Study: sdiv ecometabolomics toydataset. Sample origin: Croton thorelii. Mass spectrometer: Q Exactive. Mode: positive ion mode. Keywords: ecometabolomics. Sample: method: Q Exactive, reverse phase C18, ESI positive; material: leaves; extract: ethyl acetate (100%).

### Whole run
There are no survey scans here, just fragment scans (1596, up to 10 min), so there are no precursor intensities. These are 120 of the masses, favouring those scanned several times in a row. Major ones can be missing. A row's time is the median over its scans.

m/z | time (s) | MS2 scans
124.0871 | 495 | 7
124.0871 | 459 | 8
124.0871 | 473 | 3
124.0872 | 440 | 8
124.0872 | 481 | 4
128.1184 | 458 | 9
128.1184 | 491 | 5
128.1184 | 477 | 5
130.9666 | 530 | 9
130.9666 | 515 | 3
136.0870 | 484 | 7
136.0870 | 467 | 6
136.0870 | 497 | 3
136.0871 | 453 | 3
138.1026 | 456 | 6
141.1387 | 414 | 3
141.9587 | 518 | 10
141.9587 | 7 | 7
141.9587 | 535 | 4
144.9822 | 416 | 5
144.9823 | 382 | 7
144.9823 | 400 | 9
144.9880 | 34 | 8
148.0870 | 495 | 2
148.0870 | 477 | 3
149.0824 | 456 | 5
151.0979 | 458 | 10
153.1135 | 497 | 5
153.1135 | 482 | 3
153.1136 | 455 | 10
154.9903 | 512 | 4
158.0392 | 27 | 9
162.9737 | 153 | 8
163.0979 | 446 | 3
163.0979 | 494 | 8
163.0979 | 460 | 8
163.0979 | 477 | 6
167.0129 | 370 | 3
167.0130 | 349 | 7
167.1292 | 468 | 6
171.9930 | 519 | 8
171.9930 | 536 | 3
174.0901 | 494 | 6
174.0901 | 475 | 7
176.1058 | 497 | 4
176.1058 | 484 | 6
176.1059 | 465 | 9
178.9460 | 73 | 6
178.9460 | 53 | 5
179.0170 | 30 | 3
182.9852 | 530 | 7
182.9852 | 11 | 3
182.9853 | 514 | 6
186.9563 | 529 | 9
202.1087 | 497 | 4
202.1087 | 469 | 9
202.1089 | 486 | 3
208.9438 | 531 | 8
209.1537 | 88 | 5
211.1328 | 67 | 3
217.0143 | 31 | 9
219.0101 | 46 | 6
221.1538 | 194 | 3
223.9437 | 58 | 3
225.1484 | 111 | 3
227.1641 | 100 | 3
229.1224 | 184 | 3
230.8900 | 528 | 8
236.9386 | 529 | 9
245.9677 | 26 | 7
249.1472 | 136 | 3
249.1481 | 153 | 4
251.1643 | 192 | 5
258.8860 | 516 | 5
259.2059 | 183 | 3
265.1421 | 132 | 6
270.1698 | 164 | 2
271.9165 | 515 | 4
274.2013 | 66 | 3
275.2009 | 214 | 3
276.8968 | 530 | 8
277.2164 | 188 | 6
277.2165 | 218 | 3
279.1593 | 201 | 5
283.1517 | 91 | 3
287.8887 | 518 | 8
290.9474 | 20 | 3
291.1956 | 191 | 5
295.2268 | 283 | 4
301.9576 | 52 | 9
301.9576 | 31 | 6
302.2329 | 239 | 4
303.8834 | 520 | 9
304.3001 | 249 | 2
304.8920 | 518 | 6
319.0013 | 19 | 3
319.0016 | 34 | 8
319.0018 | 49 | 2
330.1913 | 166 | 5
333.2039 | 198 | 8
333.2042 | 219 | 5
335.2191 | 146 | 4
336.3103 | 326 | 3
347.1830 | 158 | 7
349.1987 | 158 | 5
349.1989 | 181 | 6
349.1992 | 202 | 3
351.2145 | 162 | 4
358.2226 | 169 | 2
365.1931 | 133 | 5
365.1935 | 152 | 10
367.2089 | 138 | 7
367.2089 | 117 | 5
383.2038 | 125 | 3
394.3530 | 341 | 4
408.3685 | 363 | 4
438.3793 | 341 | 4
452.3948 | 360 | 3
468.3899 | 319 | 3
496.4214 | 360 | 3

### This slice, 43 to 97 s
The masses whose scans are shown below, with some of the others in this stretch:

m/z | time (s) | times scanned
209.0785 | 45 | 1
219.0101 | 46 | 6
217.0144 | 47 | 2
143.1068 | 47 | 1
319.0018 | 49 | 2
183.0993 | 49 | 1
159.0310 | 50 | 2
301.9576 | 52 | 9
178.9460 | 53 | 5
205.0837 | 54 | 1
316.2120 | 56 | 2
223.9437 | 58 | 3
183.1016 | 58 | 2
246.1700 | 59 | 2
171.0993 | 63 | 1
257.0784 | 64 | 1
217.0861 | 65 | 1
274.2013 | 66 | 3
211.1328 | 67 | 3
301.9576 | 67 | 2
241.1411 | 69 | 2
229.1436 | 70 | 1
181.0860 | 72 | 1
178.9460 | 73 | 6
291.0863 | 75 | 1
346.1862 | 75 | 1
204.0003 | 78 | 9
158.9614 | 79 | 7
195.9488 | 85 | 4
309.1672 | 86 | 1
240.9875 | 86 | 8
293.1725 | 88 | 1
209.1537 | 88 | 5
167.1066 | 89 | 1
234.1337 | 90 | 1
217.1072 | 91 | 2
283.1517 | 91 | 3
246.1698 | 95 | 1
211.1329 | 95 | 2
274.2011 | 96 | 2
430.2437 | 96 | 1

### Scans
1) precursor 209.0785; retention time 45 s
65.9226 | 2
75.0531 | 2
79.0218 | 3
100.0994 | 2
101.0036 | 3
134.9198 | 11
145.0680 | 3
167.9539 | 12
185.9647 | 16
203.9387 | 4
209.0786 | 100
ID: Ion formula probably C9H14NaO4+. This ion alone may not settle the call.

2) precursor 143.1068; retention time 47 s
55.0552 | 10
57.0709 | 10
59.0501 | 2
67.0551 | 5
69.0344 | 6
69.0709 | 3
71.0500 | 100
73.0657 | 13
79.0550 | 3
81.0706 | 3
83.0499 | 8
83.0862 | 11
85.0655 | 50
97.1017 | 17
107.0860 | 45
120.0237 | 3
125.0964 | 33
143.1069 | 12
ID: Likely formula C8H14O2 ([M+H]+, ion C8H15O2+).
Fragment ions:
  143.1069 C8H15O2+ (precursor)
  125.0964 C8H13O+ (H2O lost)
  107.0860 C8H11+ (2 H2O lost)
  97.1017 C7H13+ (CH2O2 lost)
  85.0655 C5H9O+ (C3H6O lost)
  83.0862 C6H11+ (C2H4O2 lost)
  83.0499 C5H7O+ (C3H8O lost)
  73.0657 C4H9O+ (C4H6O lost)
  71.0500 C4H7O+ (C4H8O lost)
  69.0344 C4H5O+ (C4H10O lost)
  67.0551 C5H7+ (C3H8O2 lost)
  57.0709 C4H9+ (C4H6O2 lost)
  55.0552 C4H7+ (C4H8O2 lost)

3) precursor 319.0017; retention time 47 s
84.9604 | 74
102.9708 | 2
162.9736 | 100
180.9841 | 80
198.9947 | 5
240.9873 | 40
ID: Reads as inorganic or metal-containing ion.

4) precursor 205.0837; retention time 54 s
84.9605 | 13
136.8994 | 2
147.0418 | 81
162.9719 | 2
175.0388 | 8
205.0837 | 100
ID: Ion formula probably C10H14NaO3+.
Fragment ions:
  205.0837 C10H14NaO3+ (precursor)
  147.0418 C7H8NaO2+ (C3H6O lost)

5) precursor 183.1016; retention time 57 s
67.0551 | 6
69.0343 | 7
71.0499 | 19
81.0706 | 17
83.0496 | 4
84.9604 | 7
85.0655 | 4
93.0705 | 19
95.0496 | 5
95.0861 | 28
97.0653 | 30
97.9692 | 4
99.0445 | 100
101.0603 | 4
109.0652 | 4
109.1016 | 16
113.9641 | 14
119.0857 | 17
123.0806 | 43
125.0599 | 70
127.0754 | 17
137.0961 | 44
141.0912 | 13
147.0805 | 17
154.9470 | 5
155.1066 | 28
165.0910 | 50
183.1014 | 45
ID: Ion formula C10H15O3+; adduct and structure open.
Fragment ions:
  183.1014 C10H15O3+ (precursor)
  165.0910 C10H13O2+ (H2O lost)
  155.1066 C9H15O2+ (CO lost)
  147.0805 C10H11O+ (2 H2O lost)
  141.0912 C8H13O2+ (C2H2O lost)
  137.0961 C9H13O+ (CH2O2 lost)
  127.0754 C7H11O2+ (C3H4O lost)
  125.0599 C7H9O2+ (C3H6O lost)
  123.0806 C8H11O+ (C2H4O2 lost)
  119.0857 C9H11+ (CH2O2 + H2O lost)
  109.1016 C8H13+ (C2H2O3 lost)
  109.0652 C7H9O+ (C3H6O2 lost)
  101.0603 C5H9O2+ (C5H6O lost)
  99.0445 C5H7O2+ (C5H8O lost)
  97.0653 C6H9O+ (C4H6O2 lost)
  95.0861 C7H11+ (C3H4O3 lost)
  95.0496 C6H7O+ (C4H8O2 lost)
  93.0705 C7H9+ (C3H6O3 lost)
  85.0655 C5H9O+ (C5H6O2 lost)
  83.0496 C5H7O+
  81.0706 C6H9+
  71.0499 C4H7O+
  69.0343 C4H5O+
  67.0551 C5H7+

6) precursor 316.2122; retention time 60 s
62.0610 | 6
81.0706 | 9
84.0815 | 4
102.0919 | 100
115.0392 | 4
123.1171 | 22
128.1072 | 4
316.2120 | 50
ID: Likely formula C16H29NO5 ([M+H]+, ion C16H30NO5+).
Fragment ions:
  316.2120 C16H30NO5+ (precursor)
  128.1072 C7H14NO+
  123.1171 C9H15+
  102.0919 C5H12NO+
  84.0815 C5H10N+
  81.0706 C6H9+
  62.0610 C2H8NO+
Chance of each structure for C16H29NO5 [M+H]+:
  COC(=O)CCC(=O)OCCN1C(C)(C)CC(O)CC1(C)C 0.11
  CC1(C)CC(OC(=O)CCCC(=O)O)CC(C)(C)N1CCO (in silico) 0.03
  COC(=O)CCC(=O)OC1CC(C)(C)N(CCO)C(C)(C)C1 (in silico) 0.03
  not listed 0.83

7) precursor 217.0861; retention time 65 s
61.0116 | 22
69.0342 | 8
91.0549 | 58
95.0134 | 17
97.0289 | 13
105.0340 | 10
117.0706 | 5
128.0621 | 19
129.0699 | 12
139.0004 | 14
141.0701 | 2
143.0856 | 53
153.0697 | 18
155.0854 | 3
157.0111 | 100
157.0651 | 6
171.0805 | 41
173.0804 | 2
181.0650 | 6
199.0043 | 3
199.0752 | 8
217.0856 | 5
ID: [M+H-H2O]+ of C13H14O4; best candidate, uncertain: Goniodiol, O=C1C=CCC(C(O)C(O)c2ccccc2)O1.
Fragment ions:
  217.0856 C13H13O3+ (precursor)
  199.0752 C13H11O2+ (H2O lost)
  181.0650 C13H9O+ (2 H2O lost)
  171.0805 C12H11O+ (CH2O2 lost)
  157.0651 C11H9O+ (C2H4O2 lost)
  153.0697 C12H9+ (CH2O2 + H2O lost)
  143.0856 C11H11+ (C2H2O3 lost)
  129.0699 C10H9+ (C3H4O3 lost)
  128.0621 C10H8+•
  117.0706 C9H9+
  105.0340 C7H5O+
  97.0289 C5H5O2+
  95.0134 C5H3O2+
  91.0549 C7H7+
  69.0342 C4H5O+
Chance of each structure:
  Goniodiol, O=C1C=CCC(C(O)C(O)c2ccccc2)O1 as [M+H-H2O]+ 0.55
  O=C1C=CCC(C2OC2c2ccccc2)O1 as [M+H]+ 0.09
  not listed 0.36

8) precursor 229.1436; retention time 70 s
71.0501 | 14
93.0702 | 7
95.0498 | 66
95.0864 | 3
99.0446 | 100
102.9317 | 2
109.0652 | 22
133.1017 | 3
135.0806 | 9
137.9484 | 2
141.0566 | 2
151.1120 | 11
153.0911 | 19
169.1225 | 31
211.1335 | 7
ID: Likely formula C12H20O4 ([M+H]+, ion C12H21O4+).
Fragment ions:
  211.1335 C12H19O3+ (H2O lost)
  169.1225 C10H17O2+ (C2H4O2 lost)
  153.0911 C9H13O2+ (C3H8O2 lost)
  151.1120 C10H15O+ (C2H6O3 lost)
  135.0806 C9H11O+
  109.0652 C7H9O+
  99.0446 C5H7O2+
  95.0498 C6H7O+
  93.0702 C7H9+
  71.0501 C4H7O+

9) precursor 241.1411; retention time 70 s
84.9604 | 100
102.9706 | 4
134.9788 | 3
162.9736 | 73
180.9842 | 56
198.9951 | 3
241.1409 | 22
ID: Reads as inorganic or metal-containing ion.

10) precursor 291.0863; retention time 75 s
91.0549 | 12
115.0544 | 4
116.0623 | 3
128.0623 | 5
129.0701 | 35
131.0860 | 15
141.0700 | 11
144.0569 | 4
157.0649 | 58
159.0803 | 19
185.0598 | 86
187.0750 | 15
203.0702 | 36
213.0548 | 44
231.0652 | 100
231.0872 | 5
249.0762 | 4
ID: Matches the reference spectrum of Plumericin. Formula C15H14O6, ion [M+H]+, structure CC=C1C(=O)OC23C=CC4C(C(=O)OC)=COC(OC12)C43.
Fragment ions:
  249.0762 C13H13O5+ (C2H2O lost)
  231.0652 C13H11O4+ (piece *C1=COC2OC3C(=CC)C(=O)OC34C=CC1C24)
  213.0548 C13H9O3+ (C2H6O3 lost)
  203.0702 C12H11O3+ (C3H4O3 lost)
  187.0750 C12H11O2+
  185.0598 C12H9O2+
  159.0803 C11H11O+
  157.0649 C11H9O+
  141.0700 C11H9+
  131.0860 C10H11+
  129.0701 C10H9+
  115.0544 C9H7+
  91.0549 C7H7+

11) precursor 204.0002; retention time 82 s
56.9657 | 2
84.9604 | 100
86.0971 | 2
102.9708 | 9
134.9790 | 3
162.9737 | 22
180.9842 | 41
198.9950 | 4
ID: Reads as inorganic or metal-containing ion.

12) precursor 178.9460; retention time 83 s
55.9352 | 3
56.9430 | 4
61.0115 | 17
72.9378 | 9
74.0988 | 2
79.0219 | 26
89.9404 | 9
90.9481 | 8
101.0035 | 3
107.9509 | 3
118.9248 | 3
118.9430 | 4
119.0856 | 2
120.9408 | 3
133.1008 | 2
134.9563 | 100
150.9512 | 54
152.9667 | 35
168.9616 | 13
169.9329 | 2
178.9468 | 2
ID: Reads as inorganic or metal-containing ion.

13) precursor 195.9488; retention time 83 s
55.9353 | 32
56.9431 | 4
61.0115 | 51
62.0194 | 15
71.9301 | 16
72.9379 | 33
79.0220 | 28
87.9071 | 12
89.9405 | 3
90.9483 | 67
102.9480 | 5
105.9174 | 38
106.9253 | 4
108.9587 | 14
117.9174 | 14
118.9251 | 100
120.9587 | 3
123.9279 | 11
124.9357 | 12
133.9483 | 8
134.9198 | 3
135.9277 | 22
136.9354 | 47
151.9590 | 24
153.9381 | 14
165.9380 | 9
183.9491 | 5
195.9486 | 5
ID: Reads as inorganic or metal-containing ion.

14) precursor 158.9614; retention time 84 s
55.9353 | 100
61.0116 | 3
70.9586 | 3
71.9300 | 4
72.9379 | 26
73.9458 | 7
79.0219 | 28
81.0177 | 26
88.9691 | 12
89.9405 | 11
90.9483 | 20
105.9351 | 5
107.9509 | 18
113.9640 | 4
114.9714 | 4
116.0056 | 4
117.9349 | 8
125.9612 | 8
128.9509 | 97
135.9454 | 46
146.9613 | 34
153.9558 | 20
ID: Reads as salt cluster ion.

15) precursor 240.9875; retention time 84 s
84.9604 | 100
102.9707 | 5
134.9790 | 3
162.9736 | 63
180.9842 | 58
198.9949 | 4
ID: Reads as inorganic or metal-containing ion.

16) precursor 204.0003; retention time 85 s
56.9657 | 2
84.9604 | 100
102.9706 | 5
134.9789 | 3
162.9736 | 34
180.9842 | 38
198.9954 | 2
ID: Reads as inorganic or metal-containing ion.

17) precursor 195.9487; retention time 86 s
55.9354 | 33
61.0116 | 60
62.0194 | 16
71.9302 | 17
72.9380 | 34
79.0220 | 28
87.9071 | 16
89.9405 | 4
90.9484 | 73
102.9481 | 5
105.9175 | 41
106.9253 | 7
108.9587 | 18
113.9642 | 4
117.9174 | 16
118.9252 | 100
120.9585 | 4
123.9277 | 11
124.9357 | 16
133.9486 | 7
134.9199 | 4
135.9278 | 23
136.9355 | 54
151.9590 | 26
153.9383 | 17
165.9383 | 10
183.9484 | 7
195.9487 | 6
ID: Reads as inorganic or metal-containing ion.

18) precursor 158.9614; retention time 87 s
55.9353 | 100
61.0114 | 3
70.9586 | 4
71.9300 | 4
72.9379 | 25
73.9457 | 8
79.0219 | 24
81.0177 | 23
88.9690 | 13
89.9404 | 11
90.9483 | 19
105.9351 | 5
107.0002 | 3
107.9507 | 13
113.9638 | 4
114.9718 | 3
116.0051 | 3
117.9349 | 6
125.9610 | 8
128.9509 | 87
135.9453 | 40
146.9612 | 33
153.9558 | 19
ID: Reads as salt cluster ion.

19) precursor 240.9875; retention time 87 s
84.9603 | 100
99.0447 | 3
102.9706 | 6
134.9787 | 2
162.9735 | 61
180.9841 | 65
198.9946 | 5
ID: Reads as inorganic or metal-containing ion.

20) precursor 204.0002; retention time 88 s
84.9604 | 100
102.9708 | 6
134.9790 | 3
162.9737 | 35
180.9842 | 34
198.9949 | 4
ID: Reads as inorganic or metal-containing ion.

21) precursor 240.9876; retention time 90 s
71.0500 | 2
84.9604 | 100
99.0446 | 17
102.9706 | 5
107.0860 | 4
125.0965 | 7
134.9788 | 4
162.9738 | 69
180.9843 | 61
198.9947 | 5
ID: Reads as inorganic or metal-containing ion.

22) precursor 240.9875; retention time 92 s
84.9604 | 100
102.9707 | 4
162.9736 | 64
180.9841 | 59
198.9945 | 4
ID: Reads as inorganic or metal-containing ion.

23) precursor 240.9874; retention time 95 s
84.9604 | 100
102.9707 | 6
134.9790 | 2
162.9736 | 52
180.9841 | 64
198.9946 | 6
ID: Reads as inorganic or metal-containing ion.

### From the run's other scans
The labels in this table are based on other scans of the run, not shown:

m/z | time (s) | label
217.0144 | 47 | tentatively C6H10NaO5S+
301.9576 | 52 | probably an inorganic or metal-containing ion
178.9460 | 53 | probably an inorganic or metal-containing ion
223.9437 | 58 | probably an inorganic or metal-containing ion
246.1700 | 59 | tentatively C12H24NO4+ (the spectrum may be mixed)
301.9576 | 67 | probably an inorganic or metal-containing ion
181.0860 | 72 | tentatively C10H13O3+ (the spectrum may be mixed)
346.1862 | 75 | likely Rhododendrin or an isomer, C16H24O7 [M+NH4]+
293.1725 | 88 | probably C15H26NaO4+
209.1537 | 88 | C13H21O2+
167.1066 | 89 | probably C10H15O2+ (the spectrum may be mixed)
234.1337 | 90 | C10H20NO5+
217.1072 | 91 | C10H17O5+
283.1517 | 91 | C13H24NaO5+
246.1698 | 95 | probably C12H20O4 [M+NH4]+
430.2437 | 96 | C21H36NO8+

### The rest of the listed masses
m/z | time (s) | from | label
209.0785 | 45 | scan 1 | tentatively C9H14NaO4+
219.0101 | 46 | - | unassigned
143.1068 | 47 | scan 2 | probably C8H14O2 [M+H]+
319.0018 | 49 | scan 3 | probably an inorganic or metal-containing ion
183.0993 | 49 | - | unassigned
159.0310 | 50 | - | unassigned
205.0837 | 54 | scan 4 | tentatively C10H14NaO3+
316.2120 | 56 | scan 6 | probably C16H29NO5 [M+H]+
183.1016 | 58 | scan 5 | C10H15O3+
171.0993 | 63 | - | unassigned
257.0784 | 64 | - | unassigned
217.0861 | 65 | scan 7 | tentatively Goniodiol, C13H14O4 [M+H-H2O]+
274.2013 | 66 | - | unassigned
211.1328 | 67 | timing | probably [M+H-H2O]+ of the molecule that gives 229.1436 (C12H20O4)
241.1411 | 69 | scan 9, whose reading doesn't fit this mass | unassigned
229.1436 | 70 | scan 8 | probably C12H20O4 [M+H]+
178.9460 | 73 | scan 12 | probably an inorganic or metal-containing ion
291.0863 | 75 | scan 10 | putatively Plumericin, C15H14O6 [M+H]+
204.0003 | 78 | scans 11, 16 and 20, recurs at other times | probably an inorganic or metal-containing ion (perhaps background, or a peak's tail)
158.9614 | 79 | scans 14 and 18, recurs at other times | probably a salt cluster ion (perhaps background, or a peak's tail)
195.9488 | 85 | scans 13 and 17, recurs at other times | probably an inorganic or metal-containing ion (perhaps background, or a peak's tail)
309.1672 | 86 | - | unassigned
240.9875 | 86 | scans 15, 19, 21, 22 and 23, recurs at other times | probably an inorganic or metal-containing ion (perhaps background, or a peak's tail)
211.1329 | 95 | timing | probably [M+H-H2O]+ of the molecule that gives 246.1698 (C12H20O4)
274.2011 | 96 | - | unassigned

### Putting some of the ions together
- At 70 s, 2 masses probably come from one molecule, C12H20O4: 229.1436 [M+H]+ and 211.1328 [M+H-H2O]+.
- At 95 s, 2 masses probably come from one molecule, C12H20O4: 246.1698 [M+NH4]+ and 211.1329 [M+H-H2O]+.